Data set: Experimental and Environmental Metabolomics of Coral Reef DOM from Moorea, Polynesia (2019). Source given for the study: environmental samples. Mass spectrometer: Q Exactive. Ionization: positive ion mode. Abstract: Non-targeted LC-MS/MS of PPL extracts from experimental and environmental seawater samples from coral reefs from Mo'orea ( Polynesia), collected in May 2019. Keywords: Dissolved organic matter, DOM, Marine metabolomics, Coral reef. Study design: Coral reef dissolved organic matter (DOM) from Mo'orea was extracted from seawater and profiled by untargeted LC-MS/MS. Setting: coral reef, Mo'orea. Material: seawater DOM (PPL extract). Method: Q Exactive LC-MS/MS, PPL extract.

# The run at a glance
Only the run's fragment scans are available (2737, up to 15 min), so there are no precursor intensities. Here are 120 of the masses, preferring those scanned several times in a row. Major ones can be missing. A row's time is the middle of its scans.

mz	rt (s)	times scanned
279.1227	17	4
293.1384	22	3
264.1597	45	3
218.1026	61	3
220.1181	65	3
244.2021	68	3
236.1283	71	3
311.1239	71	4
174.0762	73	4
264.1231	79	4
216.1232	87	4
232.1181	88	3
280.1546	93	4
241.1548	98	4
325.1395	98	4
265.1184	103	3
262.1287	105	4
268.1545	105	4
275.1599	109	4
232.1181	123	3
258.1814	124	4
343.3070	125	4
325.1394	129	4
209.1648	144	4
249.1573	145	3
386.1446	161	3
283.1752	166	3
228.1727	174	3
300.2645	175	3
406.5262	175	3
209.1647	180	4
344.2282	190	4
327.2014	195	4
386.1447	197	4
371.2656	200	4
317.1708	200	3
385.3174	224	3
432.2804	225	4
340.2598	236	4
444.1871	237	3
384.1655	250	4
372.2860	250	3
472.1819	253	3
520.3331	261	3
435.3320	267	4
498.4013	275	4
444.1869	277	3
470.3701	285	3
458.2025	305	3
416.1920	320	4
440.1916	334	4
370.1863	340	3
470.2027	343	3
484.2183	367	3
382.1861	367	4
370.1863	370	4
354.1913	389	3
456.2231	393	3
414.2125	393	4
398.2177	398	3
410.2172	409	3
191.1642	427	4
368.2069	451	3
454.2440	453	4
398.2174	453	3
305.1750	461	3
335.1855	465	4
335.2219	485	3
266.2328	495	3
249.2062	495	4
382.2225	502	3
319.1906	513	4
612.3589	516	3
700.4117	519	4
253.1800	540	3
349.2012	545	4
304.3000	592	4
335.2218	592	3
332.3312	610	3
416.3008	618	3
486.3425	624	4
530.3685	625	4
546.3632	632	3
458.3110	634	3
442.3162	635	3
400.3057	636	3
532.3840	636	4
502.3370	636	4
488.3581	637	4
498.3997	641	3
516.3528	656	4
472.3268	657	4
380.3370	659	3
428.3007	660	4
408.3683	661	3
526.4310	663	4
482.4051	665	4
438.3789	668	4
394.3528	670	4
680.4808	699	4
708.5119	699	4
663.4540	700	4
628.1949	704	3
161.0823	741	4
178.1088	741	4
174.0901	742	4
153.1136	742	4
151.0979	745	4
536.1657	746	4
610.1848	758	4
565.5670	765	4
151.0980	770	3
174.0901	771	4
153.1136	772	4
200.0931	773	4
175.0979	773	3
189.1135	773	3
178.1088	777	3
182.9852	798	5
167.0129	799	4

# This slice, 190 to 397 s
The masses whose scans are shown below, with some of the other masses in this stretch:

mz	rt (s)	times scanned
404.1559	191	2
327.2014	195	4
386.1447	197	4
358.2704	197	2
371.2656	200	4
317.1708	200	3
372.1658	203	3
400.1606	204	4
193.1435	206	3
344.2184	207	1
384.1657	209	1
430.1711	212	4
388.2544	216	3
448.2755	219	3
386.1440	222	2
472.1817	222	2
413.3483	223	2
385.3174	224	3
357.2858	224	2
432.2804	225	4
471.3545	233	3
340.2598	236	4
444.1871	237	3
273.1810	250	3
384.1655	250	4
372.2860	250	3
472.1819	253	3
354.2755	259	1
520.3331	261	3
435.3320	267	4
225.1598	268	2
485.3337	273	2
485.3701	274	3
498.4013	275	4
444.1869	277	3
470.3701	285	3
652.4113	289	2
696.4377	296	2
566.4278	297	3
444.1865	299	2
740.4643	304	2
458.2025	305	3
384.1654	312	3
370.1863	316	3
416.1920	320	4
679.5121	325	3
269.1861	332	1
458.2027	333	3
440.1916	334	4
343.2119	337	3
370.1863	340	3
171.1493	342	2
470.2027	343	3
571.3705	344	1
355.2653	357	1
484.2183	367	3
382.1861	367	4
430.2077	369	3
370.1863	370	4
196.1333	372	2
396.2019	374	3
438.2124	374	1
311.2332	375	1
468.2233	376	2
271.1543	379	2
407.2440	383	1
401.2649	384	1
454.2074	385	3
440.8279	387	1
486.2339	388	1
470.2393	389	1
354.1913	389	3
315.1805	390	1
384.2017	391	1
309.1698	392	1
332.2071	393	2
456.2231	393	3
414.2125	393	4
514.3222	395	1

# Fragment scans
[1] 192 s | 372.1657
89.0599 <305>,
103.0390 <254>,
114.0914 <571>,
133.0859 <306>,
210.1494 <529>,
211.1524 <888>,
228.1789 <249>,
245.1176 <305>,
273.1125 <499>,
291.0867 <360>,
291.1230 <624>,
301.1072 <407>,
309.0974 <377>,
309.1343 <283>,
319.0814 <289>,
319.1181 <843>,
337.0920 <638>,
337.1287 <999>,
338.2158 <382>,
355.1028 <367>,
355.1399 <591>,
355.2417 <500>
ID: The ion is C17H26NO8+. Estimated probability 0.99.
Peaks:
  355.1399 = C17H23O8+ loss of NH3
  337.1287 = C17H21O7+ loss of H2O + NH3
  319.1181 = C17H19O6+ loss of 2 H2O + NH3
  309.1343 = C16H21O6+ loss of CH5NO2
  309.0974 = C15H17O7+
  301.1072 = C17H17O5+
  291.1230 = C16H19O5+
  291.0867 = C15H15O6+
  273.1125 = C16H17O4+
  245.1176 = C15H17O3+
  210.1494 = C12H20NO2+
  133.0859 = C6H13O3+
  103.0390 = C4H7O3+
  89.0599 = C4H9O2+

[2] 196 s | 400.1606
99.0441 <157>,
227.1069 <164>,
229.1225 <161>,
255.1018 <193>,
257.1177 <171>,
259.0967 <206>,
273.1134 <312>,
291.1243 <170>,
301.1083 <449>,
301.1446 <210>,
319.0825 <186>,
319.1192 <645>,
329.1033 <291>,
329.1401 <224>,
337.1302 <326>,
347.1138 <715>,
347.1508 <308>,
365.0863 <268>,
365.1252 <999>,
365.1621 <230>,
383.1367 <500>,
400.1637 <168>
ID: C18H26NO9+; most likely C18H22O9 as [M+NH4]+. No structure assigned.

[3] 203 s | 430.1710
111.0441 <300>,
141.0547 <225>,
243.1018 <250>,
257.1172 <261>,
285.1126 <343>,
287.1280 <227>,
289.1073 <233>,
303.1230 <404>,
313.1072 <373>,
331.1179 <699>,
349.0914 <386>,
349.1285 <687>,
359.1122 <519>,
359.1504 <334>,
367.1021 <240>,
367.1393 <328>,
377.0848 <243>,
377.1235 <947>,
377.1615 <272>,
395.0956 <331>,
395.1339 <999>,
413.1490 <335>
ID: C19H28NO10+; most likely C19H24O10 as [M+NH4]+. No structure assigned. Estimated probability 0.99.
Peaks:
  395.1339 = C19H23O9+ loss of H2O + NH3
  377.1235 = C19H21O8+ loss of 2 H2O + NH3
  367.1393 = C18H23O8+ loss of CH5NO2
  367.1021 = C17H19O9+
  359.1122 = C19H19O7+
  349.1285 = C18H21O7+
  349.0914 = C17H17O8+
  331.1179 = C18H19O6+
  313.1072 = C18H17O5+
  303.1230 = C17H19O5+
  289.1073 = C16H17O5+
  287.1280 = C17H19O4+
  285.1126 = C17H17O4+
  257.1172 = C16H17O3+
  141.0547 = C7H9O3+
  111.0441 = C6H7O2+

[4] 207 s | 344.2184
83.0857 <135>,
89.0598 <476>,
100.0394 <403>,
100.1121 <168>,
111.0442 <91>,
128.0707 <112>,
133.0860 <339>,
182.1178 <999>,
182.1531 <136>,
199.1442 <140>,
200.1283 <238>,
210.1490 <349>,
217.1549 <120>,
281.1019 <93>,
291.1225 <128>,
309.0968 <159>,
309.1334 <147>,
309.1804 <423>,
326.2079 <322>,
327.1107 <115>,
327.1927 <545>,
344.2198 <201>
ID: C16H30N3O5+; most likely C16H29N3O5 as [M+H]+. No structure assigned. Estimated probability 0.92.
Peaks:
  344.2198 = precursor
  327.1927 = C16H27N2O5+ loss of NH3
  326.2079 = C16H28N3O4+ loss of H2O
  309.1804 = C16H25N2O4+ loss of H2O + NH3
  217.1549 = C10H21N2O3+
  210.1490 = C12H20NO2+
  200.1283 = C10H18NO3+
  199.1442 = C10H19N2O2+
  182.1531 = C11H20NO+
  182.1178 = C10H16NO2+
  133.0860 = C6H13O3+
  128.0707 = C6H10NO2+
  111.0442 = C6H7O2+
  100.1121 = C6H14N+
  100.0394 = C4H6NO2+
  89.0598 = C4H9O2+
  83.0857 = C6H11+

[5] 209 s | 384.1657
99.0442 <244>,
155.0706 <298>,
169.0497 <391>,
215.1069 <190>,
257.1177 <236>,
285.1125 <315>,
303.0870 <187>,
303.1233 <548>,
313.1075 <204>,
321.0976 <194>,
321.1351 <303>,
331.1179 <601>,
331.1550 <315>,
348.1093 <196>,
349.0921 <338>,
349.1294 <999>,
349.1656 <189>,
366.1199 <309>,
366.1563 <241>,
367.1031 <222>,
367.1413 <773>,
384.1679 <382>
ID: The ion is C18H26NO8+. Estimated probability 1.00.
Peaks:
  384.1679 = precursor
  366.1563 = C18H24NO7+ loss of H2O
  349.1294 = C18H21O7+ loss of H2O + NH3
  331.1179 = C18H19O6+ loss of 2 H2O + NH3
  321.0976 = C16H17O7+
  313.1075 = C18H17O5+
  303.1233 = C17H19O5+
  303.0870 = C16H15O6+
  285.1125 = C17H17O4+
  257.1177 = C16H17O3+
  215.1069 = C14H15O2+
  169.0497 = C8H9O4+
  155.0706 = C8H11O3+
  99.0442 = C5H7O2+

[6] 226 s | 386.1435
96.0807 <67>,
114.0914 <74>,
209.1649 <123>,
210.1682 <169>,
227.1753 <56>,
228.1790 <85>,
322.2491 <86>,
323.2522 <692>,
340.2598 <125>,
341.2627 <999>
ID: C17H24NO9+; most likely C17H20O9 as [M+NH4]+. No structure assigned. Some main peaks are unassigned, so the spectrum may be mixed.

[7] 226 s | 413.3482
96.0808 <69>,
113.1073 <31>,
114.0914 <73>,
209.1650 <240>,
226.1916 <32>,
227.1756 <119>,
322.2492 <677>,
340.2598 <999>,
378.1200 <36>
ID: By mass alone: 114.0914 C6H12NO+, 96.0808 C6H10N+. Formula: undetermined. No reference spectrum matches.

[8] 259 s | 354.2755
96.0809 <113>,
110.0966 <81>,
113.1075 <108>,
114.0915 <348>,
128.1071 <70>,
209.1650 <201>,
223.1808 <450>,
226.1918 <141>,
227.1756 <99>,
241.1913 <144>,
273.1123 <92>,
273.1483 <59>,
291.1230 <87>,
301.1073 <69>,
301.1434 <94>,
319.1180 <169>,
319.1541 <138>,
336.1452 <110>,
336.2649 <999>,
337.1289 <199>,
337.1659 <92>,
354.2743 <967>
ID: C19H36N3O3+; most likely C19H35N3O3 as [M+H]+. No structure assigned. Estimated probability 0.74.
Peaks:
  354.2743 = precursor
  336.2649 = C19H34N3O2+ loss of H2O
  241.1913 = C13H25N2O2+
  227.1756 = C12H23N2O2+
  226.1918 = C12H24N3O+
  223.1808 = C13H23N2O+
  209.1650 = C12H21N2O+
  128.1071 = C7H14NO+
  114.0915 = C6H12NO+
  113.1075 = C6H13N2+
  110.0966 = C7H12N+
  96.0809 = C6H10N+

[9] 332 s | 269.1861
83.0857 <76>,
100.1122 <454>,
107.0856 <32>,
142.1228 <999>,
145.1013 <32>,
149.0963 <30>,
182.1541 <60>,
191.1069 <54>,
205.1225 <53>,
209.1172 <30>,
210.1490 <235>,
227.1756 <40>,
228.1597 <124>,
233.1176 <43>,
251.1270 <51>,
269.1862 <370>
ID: Formula candidates: C14H25N2O3+, score 0.55. The first would be C14H24N2O3 as [M+H]+. Under C14H25N2O3+: peaks explained: 228.1597 C12H22NO3+, 227.1756 C12H23N2O2+, 210.1490 C12H20NO2+, 205.1225 C13H17O2+, 191.1069 C12H15O2+, 182.1541 C11H20NO+, 142.1228 C8H16NO+, 100.1122 C6H14N+, 83.0857 C6H11+. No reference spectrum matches.

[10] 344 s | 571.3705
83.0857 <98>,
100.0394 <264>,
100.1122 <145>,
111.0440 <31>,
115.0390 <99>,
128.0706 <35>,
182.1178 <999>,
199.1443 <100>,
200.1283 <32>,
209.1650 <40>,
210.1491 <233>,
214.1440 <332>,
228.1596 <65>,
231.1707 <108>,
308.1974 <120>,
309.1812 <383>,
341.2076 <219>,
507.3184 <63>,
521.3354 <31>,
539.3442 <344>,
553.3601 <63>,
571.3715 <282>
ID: C28H51N4O8+; most likely C28H50N4O8 as [M+H]+. No structure assigned. Estimated probability 0.99.
Chance of each structure for C28H50N4O8 [M+H]+:
  COC(=O)CCC(=O)NCCCCCCNC(=O)CCCCC(=O)NCCCCCCNC(=O)CCC(=O)OC (in silico): 15%
  something else: 85%
Peaks:
  571.3715 = precursor
  553.3601 = C28H49N4O7+ loss of H2O
  539.3442 = C27H47N4O7+ loss of CH4O
  507.3184 = C26H43N4O6+
  341.2076 = C17H29N2O5+
  309.1812 = C16H25N2O4+
  308.1974 = C16H26N3O3+
  231.1707 = C11H23N2O3+
  228.1596 = C12H22NO3+
  214.1440 = C11H20NO3+
  210.1491 = C12H20NO2+
  209.1650 = C12H21N2O+
  199.1443 = C10H19N2O2+
  182.1178 = C10H16NO2+
  115.0390 = C5H7O3+
  100.1122 = C6H14N+
  100.0394 = C4H6NO2+
  83.0857 = C6H11+

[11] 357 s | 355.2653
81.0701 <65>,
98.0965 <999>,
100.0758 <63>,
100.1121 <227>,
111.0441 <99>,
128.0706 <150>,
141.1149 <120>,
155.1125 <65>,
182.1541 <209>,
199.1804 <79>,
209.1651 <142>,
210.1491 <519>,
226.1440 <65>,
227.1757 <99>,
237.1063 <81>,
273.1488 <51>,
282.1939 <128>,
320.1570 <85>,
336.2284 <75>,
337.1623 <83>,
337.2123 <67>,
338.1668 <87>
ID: By mass alone: 128.0706 C6H10NO2+, 111.0441 C6H7O2+, 100.1121 C6H14N+, 100.0758 C5H10NO+, 98.0965 C6H12N+, 81.0701 C6H9+. Formula: undetermined. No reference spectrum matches.

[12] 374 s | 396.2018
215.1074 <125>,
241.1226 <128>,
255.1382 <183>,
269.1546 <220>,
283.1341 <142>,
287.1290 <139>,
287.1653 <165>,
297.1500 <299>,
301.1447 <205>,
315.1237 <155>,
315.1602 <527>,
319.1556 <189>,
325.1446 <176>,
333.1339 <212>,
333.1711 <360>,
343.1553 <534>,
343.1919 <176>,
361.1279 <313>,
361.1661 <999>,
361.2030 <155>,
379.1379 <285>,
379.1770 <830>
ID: C20H30NO7+; most likely C20H26O7 as [M+NH4]+. No structure assigned. Estimated probability 0.98.
Peaks:
  361.1661 = C20H25O6+ loss of H2O + NH3
  343.1553 = C20H23O5+ loss of 2 H2O + NH3
  333.1339 = C18H21O6+
  325.1446 = C20H21O4+
  315.1602 = C19H23O4+
  315.1237 = C18H19O5+
  301.1447 = C18H21O4+
  287.1653 = C18H23O3+
  287.1290 = C17H19O4+
  283.1341 = C18H19O3+
  269.1546 = C18H21O2+
  255.1382 = C17H19O2+
  215.1074 = C14H15O2+

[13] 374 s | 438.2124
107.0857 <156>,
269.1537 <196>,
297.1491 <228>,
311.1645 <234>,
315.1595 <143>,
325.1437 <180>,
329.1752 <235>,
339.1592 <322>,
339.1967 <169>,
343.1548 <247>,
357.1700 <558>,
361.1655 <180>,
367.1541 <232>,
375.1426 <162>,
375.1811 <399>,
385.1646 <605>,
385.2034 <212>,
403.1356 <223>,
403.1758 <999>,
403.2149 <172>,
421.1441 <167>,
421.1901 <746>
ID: C22H32NO8+; most likely C22H28O8 as [M+NH4]+. No structure assigned. Estimated probability 0.95.
Peaks:
  403.1758 = C22H27O7+ loss of H2O + NH3
  385.1646 = C22H25O6+ loss of 2 H2O + NH3
  375.1811 = C21H27O6+ loss of CH5NO2
  367.1541 = C22H23O5+
  361.1655 = C20H25O6+ loss of C2H7NO2
  357.1700 = C21H25O5+
  343.1548 = C20H23O5+
  339.1592 = C21H23O4+
  329.1752 = C20H25O4+
  325.1437 = C20H21O4+
  315.1595 = C19H23O4+
  311.1645 = C20H23O3+
  297.1491 = C19H21O3+
  269.1537 = C18H21O2+
  107.0857 = C8H11+

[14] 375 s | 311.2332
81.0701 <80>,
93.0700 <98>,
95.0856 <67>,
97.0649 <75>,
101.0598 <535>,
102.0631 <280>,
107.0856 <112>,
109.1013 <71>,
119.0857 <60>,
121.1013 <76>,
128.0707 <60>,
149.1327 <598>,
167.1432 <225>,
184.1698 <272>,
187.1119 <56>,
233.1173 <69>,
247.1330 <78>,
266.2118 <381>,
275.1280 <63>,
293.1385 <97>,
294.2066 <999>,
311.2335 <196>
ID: Ion formula probably C17H31N2O3+. Estimated probability 0.82.
Peaks:
  311.2335 = precursor
  294.2066 = C17H28NO3+ loss of NH3
  266.2118 = C16H28NO2+ loss of CH3NO
  184.1698 = C11H22NO+
  167.1432 = C11H19O+
  149.1327 = C11H17+
  128.0707 = C6H10NO2+
  121.1013 = C9H13+
  119.0857 = C9H11+
  109.1013 = C8H13+
  107.0856 = C8H11+
  101.0598 = C5H9O2+
  97.0649 = C6H9O+
  95.0856 = C7H11+
  93.0700 = C7H9+
  81.0701 = C6H9+

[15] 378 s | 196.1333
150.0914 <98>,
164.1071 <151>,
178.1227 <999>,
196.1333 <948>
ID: The ion is C11H18NO2+. Estimated probability 1.00.
Peaks:
  196.1333 = precursor
  178.1227 = C11H16NO+ loss of H2O
  164.1071 = C10H14NO+ loss of CH4O
  150.0914 = C9H12NO+ loss of C2H6O

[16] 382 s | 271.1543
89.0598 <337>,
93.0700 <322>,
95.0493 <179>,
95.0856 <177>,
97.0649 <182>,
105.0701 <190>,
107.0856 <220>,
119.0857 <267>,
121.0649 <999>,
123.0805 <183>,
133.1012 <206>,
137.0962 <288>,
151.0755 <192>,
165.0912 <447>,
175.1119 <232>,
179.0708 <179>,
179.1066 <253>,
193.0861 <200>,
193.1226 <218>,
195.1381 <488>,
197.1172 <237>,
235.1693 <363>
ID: The ion is C14H23O5+. Estimated probability 0.99.
Peaks:
  197.1172 = C11H17O3+ loss of C3H6O2
  195.1381 = C12H19O2+ loss of C2H4O3
  193.1226 = C12H17O2+ loss of C2H6O3
  193.0861 = C11H13O3+
  179.1066 = C11H15O2+ loss of C3H8O3
  175.1119 = C12H15O+
  165.0912 = C10H13O2+
  151.0755 = C9H11O2+
  137.0962 = C9H13O+
  133.1012 = C10H13+
  123.0805 = C8H11O+
  121.0649 = C8H9O+
  119.0857 = C9H11+
  107.0856 = C8H11+
  105.0701 = C8H9+
  97.0649 = C6H9O+
  95.0856 = C7H11+
  95.0493 = C6H7O+
  93.0700 = C7H9+
  89.0598 = C4H9O2+

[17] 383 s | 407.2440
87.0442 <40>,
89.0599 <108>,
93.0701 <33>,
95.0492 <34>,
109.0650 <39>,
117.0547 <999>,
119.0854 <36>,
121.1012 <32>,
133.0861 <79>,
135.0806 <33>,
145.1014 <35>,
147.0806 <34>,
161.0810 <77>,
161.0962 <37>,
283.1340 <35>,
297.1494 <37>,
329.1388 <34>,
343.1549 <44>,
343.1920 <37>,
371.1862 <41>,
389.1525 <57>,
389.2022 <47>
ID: By mass alone: 161.0810 C7H13O4+, 133.0861 C6H13O3+, 117.0547 C5H9O3+, 89.0599 C4H9O2+. Formula: undetermined. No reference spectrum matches.

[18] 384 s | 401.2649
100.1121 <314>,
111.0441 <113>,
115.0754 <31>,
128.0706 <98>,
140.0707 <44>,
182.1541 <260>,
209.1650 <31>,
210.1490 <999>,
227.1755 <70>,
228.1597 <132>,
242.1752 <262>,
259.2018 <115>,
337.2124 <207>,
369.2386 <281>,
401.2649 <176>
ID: C20H37N2O6+; most likely C20H36N2O6 as [M+H]+. No structure assigned. Estimated probability 1.00.
Chance of each structure for C20H36N2O6 [M+H]+:
  COC(=O)CCCCC(=O)NCCCCCCNC(=O)CCCCC(=O)OC: 24%
  O=C(O)CCCCCC(=O)NCCCCCCNC(=O)CCCCCC(=O)O: 3%
  something else: 73%
Peaks:
  401.2649 = precursor
  369.2386 = C19H33N2O5+ loss of CH4O
  337.2124 = C18H29N2O4+
  259.2018 = C13H27N2O3+
  242.1752 = C13H24NO3+
  228.1597 = C12H22NO3+
  227.1755 = C12H23N2O2+
  210.1490 = C12H20NO2+
  182.1541 = C11H20NO+
  140.0707 = C7H10NO2+
  128.0706 = C6H10NO2+
  111.0441 = C6H7O2+
  100.1121 = C6H14N+

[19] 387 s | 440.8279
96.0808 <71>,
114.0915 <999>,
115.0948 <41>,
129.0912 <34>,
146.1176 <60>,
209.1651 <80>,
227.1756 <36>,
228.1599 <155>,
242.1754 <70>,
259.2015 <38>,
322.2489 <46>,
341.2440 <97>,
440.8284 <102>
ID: By mass alone: 146.1176 C7H16NO2+, 114.0915 C6H12NO+, 96.0808 C6H10N+. Formula: undetermined. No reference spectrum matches.

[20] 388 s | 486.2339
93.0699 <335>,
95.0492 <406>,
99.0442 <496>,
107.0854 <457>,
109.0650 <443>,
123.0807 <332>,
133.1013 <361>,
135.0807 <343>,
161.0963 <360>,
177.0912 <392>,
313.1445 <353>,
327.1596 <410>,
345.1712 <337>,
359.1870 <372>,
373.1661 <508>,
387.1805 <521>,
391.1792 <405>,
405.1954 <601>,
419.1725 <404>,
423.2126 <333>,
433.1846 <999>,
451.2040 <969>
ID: C23H36NO10+; most likely C23H32O10 as [M+NH4]+. No structure assigned. Estimated probability 0.95.
Peaks:
  433.1846 = C23H29O8+ loss of 2 H2O + NH3
  387.1805 = C22H27O6+
  373.1661 = C21H25O6+
  327.1596 = C20H23O4+
  177.0912 = C11H13O2+
  161.0963 = C11H13O+
  135.0807 = C9H11O+
  133.1013 = C10H13+
  123.0807 = C8H11O+
  109.0650 = C7H9O+
  107.0854 = C8H11+
  99.0442 = C5H7O2+
  95.0492 = C6H7O+
  93.0699 = C7H9+

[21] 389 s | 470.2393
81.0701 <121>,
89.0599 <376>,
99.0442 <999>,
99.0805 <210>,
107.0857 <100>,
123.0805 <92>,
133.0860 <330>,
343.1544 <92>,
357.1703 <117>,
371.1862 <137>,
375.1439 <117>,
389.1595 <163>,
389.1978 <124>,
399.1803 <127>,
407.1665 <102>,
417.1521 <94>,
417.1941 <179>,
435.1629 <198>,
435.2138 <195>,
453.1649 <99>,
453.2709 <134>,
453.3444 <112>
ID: C23H36NO9+; most likely C23H32O9 as [M+NH4]+. No structure assigned. Estimated probability 0.93.
Peaks:
  399.1803 = C23H27O6+
  389.1595 = C21H25O7+
  375.1439 = C20H23O7+
  371.1862 = C22H27O5+
  357.1703 = C21H25O5+
  343.1544 = C20H23O5+
  133.0860 = C6H13O3+
  123.0805 = C8H11O+
  107.0857 = C8H11+
  99.0805 = C6H11O+
  99.0442 = C5H7O2+
  89.0599 = C4H9O2+
  81.0701 = C6H9+

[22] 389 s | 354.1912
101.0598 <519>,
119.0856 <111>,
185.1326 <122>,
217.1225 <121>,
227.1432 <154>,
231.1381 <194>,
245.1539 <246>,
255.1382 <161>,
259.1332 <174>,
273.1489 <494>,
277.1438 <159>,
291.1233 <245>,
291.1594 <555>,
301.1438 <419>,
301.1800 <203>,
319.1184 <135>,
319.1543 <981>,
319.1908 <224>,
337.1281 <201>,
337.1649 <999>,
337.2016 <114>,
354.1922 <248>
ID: The ion is C18H28NO6+. Estimated probability 1.00.
Peaks:
  354.1922 = precursor
  337.1649 = C18H25O6+ loss of NH3
  319.1543 = C18H23O5+ loss of H2O + NH3
  301.1438 = C18H21O4+ loss of 2 H2O + NH3
  291.1594 = C17H23O4+ loss of CH5NO2
  291.1233 = C16H19O5+
  277.1438 = C16H21O4+ loss of C2H7NO2
  273.1489 = C17H21O3+
  259.1332 = C16H19O3+
  255.1382 = C17H19O2+
  245.1539 = C16H21O2+
  231.1381 = C15H19O2+
  227.1432 = C16H19O+
  217.1225 = C14H17O2+
  185.1326 = C14H17+
  119.0856 = C9H11+
  101.0598 = C5H9O2+

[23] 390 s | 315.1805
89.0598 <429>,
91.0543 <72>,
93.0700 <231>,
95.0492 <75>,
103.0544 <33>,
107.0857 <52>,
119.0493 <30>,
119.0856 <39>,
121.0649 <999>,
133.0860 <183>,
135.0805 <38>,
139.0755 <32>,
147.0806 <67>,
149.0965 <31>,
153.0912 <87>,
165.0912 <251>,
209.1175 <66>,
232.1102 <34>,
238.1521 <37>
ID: The ion is C16H27O6+. Estimated probability 1.00.
Peaks:
  209.1175 = C12H17O3+
  165.0912 = C10H13O2+
  153.0912 = C9H13O2+
  147.0806 = C10H11O+
  133.0860 = C6H13O3+
  121.0649 = C8H9O+
  107.0857 = C8H11+
  95.0492 = C6H7O+
  93.0700 = C7H9+
  91.0543 = C7H7+
  89.0598 = C4H9O2+

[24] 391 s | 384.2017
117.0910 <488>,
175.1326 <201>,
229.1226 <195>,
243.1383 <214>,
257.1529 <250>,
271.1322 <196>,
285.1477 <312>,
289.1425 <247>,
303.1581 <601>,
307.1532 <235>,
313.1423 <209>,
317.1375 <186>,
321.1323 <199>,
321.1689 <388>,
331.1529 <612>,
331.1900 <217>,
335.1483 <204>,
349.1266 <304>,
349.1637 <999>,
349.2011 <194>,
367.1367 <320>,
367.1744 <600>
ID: C19H30NO7+; most likely C19H26O7 as [M+NH4]+. No structure assigned. Estimated probability 0.98.
Peaks:
  367.1744 = C19H27O7+ loss of NH3
  349.1637 = C19H25O6+ loss of H2O + NH3
  335.1483 = C18H23O6+
  321.1689 = C18H25O5+ loss of CH5NO2
  307.1532 = C17H23O5+ loss of C2H7NO2
  271.1322 = C17H19O3+
  257.1529 = C17H21O2+
  243.1383 = C16H19O2+
  175.1326 = C9H19O3+
  117.0910 = C6H13O2+

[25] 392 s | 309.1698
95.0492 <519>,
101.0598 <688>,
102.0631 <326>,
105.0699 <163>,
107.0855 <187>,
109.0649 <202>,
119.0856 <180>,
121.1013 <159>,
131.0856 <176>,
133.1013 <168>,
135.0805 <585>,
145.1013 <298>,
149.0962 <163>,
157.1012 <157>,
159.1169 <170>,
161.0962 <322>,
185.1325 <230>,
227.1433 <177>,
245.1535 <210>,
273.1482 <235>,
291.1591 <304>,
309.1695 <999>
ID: C17H25O5+; most likely C17H24O5 as [M+H]+. No structure assigned. Estimated probability 0.82.
Peaks:
  309.1695 = precursor
  291.1591 = C17H23O4+ loss of H2O
  273.1482 = C17H21O3+ loss of 2 H2O
  245.1535 = C16H21O2+ loss of CH2O2 + H2O
  227.1433 = C16H19O+
  185.1325 = C14H17+
  161.0962 = C11H13O+
  159.1169 = C12H15+
  157.1012 = C12H13+
  149.0962 = C10H13O+
  145.1013 = C11H13+
  135.0805 = C9H11O+
  133.1013 = C10H13+
  131.0856 = C10H11+
  121.1013 = C9H13+
  119.0856 = C9H11+
  109.0649 = C7H9O+
  107.0855 = C8H11+
  105.0699 = C8H9+
  101.0598 = C5H9O2+
  95.0492 = C6H7O+

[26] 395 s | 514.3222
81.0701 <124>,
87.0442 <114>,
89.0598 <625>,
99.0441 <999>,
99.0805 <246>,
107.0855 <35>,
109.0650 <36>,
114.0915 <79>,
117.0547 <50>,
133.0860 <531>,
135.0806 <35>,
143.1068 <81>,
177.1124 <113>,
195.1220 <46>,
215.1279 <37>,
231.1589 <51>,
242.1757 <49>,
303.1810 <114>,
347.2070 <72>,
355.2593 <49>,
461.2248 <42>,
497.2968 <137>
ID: C23H48NO11+; most likely C23H44O11 as [M+NH4]+. No structure assigned. Estimated probability 0.95.
Peaks:
  497.2968 = C23H45O11+ loss of NH3
  242.1757 = C13H24NO3+
  231.1589 = C12H23O4+
  195.1220 = C8H19O5+
  177.1124 = C8H17O4+
  143.1068 = C8H15O2+
  133.0860 = C6H13O3+
  117.0547 = C5H9O3+
  99.0805 = C6H11O+
  99.0441 = C5H7O2+
  89.0598 = C4H9O2+
  87.0442 = C4H7O2+
  81.0701 = C6H9+

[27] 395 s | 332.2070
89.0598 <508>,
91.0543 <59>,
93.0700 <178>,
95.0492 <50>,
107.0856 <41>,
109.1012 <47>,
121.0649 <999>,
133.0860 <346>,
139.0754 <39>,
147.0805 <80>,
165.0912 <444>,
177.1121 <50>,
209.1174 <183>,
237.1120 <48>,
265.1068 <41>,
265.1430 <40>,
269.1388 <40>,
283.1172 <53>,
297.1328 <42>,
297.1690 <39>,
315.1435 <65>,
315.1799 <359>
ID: C16H30NO6+; most likely C16H26O6 as [M+NH4]+. No structure assigned. Estimated probability 0.99.
Chance of each structure for C16H26O6 [M+NH4]+:
  2-[2-[2-[2-(2-phenoxyethoxy)ethoxy]ethoxy]ethoxy]ethanol, OCCOCCOCCOCCOCCOc1ccccc1: 44%
  2,5,8,11,14,17-hexaoxabicyclo[16.4.0]docosa-19,21-diene, C1=CC2OCCOCCOCCOCCOCCOC2C=C1: 3%
  something else: 53%
Peaks:
  315.1799 = C16H27O6+ loss of NH3
  269.1388 = C14H21O5+
  265.1430 = C15H21O4+
  237.1120 = C13H17O4+
  177.1121 = C8H17O4+
  165.0912 = C10H13O2+
  147.0805 = C10H11O+
  133.0860 = C6H13O3+
  121.0649 = C8H9O+
  109.1012 = C8H13+
  107.0856 = C8H11+
  95.0492 = C6H7O+
  93.0700 = C7H9+
  91.0543 = C7H7+
  89.0598 = C4H9O2+

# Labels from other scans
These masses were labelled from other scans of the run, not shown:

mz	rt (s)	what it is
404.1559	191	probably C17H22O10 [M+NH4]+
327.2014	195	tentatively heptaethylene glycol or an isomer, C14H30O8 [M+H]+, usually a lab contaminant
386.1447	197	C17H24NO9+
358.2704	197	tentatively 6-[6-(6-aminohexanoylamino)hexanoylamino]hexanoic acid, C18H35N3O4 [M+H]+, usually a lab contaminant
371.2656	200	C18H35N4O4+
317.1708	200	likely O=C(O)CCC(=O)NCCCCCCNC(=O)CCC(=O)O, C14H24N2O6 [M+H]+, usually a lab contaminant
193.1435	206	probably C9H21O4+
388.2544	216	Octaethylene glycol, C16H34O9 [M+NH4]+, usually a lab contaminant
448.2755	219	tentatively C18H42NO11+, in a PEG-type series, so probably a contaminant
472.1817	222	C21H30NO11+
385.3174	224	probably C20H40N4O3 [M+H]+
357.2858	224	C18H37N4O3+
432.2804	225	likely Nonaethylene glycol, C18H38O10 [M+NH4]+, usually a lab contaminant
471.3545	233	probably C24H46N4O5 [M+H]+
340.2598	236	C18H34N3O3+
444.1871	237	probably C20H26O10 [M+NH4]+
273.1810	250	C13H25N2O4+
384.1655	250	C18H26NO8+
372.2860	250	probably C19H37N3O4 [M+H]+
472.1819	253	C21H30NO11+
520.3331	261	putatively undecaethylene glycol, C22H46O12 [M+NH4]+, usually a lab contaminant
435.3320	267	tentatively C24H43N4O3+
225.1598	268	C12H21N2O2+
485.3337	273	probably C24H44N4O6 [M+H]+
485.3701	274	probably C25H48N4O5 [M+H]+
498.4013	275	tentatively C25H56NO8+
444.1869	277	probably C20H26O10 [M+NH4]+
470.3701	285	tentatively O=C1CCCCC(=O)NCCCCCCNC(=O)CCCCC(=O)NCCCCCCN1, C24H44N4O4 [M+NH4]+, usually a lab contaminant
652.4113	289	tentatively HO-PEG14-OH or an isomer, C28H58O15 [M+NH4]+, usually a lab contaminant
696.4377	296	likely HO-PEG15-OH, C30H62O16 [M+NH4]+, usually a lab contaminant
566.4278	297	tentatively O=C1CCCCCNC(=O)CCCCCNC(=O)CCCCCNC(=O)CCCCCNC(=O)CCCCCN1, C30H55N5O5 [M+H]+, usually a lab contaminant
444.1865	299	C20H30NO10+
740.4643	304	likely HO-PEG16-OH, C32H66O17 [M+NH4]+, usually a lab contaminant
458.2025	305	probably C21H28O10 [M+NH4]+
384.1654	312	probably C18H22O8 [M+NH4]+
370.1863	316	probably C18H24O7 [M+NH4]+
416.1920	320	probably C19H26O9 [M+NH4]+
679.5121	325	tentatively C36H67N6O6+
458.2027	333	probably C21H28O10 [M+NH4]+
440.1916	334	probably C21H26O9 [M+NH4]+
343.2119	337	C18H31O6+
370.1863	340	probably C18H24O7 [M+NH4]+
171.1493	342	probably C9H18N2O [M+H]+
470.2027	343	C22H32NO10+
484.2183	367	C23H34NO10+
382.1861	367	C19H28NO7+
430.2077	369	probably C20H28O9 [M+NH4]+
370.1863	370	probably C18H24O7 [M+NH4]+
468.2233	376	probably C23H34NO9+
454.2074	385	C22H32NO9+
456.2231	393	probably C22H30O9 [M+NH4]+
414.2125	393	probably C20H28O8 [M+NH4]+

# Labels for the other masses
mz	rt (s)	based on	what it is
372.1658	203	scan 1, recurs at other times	C17H26NO8+ (perhaps background, or a peak's tail)
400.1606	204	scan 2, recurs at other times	probably C18H22O9 [M+NH4]+ (perhaps background, or a peak's tail)
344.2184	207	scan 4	probably C16H29N3O5 [M+H]+
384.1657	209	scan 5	C18H26NO8+
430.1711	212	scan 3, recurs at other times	probably C19H24O10 [M+NH4]+ (perhaps background, or a peak's tail)
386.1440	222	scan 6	probably C17H20O9 [M+NH4]+ (the spectrum may be mixed)
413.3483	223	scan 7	not assigned
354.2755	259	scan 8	probably C19H35N3O3 [M+H]+
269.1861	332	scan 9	not assigned
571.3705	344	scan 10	probably C28H50N4O8 [M+H]+
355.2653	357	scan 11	not assigned
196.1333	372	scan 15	C11H18NO2+
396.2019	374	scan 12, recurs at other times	probably C20H26O7 [M+NH4]+ (perhaps background, or a peak's tail)
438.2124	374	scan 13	probably C22H28O8 [M+NH4]+
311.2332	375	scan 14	tentatively C17H31N2O3+
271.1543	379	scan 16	C14H23O5+
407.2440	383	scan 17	not assigned
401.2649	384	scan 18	probably C20H36N2O6 [M+H]+
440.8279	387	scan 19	not assigned
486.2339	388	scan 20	probably C23H32O10 [M+NH4]+
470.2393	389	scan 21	probably C23H32O9 [M+NH4]+
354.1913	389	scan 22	C18H28NO6+
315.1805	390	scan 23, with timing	probably [M+H]+ of the molecule that gives 332.2071 (C16H26O6), in a PEG-type series, so probably a contaminant
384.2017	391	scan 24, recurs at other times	probably C19H26O7 [M+NH4]+ (perhaps background, or a peak's tail)
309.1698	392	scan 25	probably C17H24O5 [M+H]+
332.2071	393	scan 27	probably C16H26O6 [M+NH4]+, in a PEG-type series, so probably a contaminant
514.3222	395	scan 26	probably C23H44O11 [M+NH4]+, in a PEG-type series, so probably a contaminant

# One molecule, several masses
- At 393 s, 2 masses probably come from one molecule, C16H26O6, in a PEG-type series, so probably a contaminant: 332.2071 [M+NH4]+ and 315.1805 [M+H]+.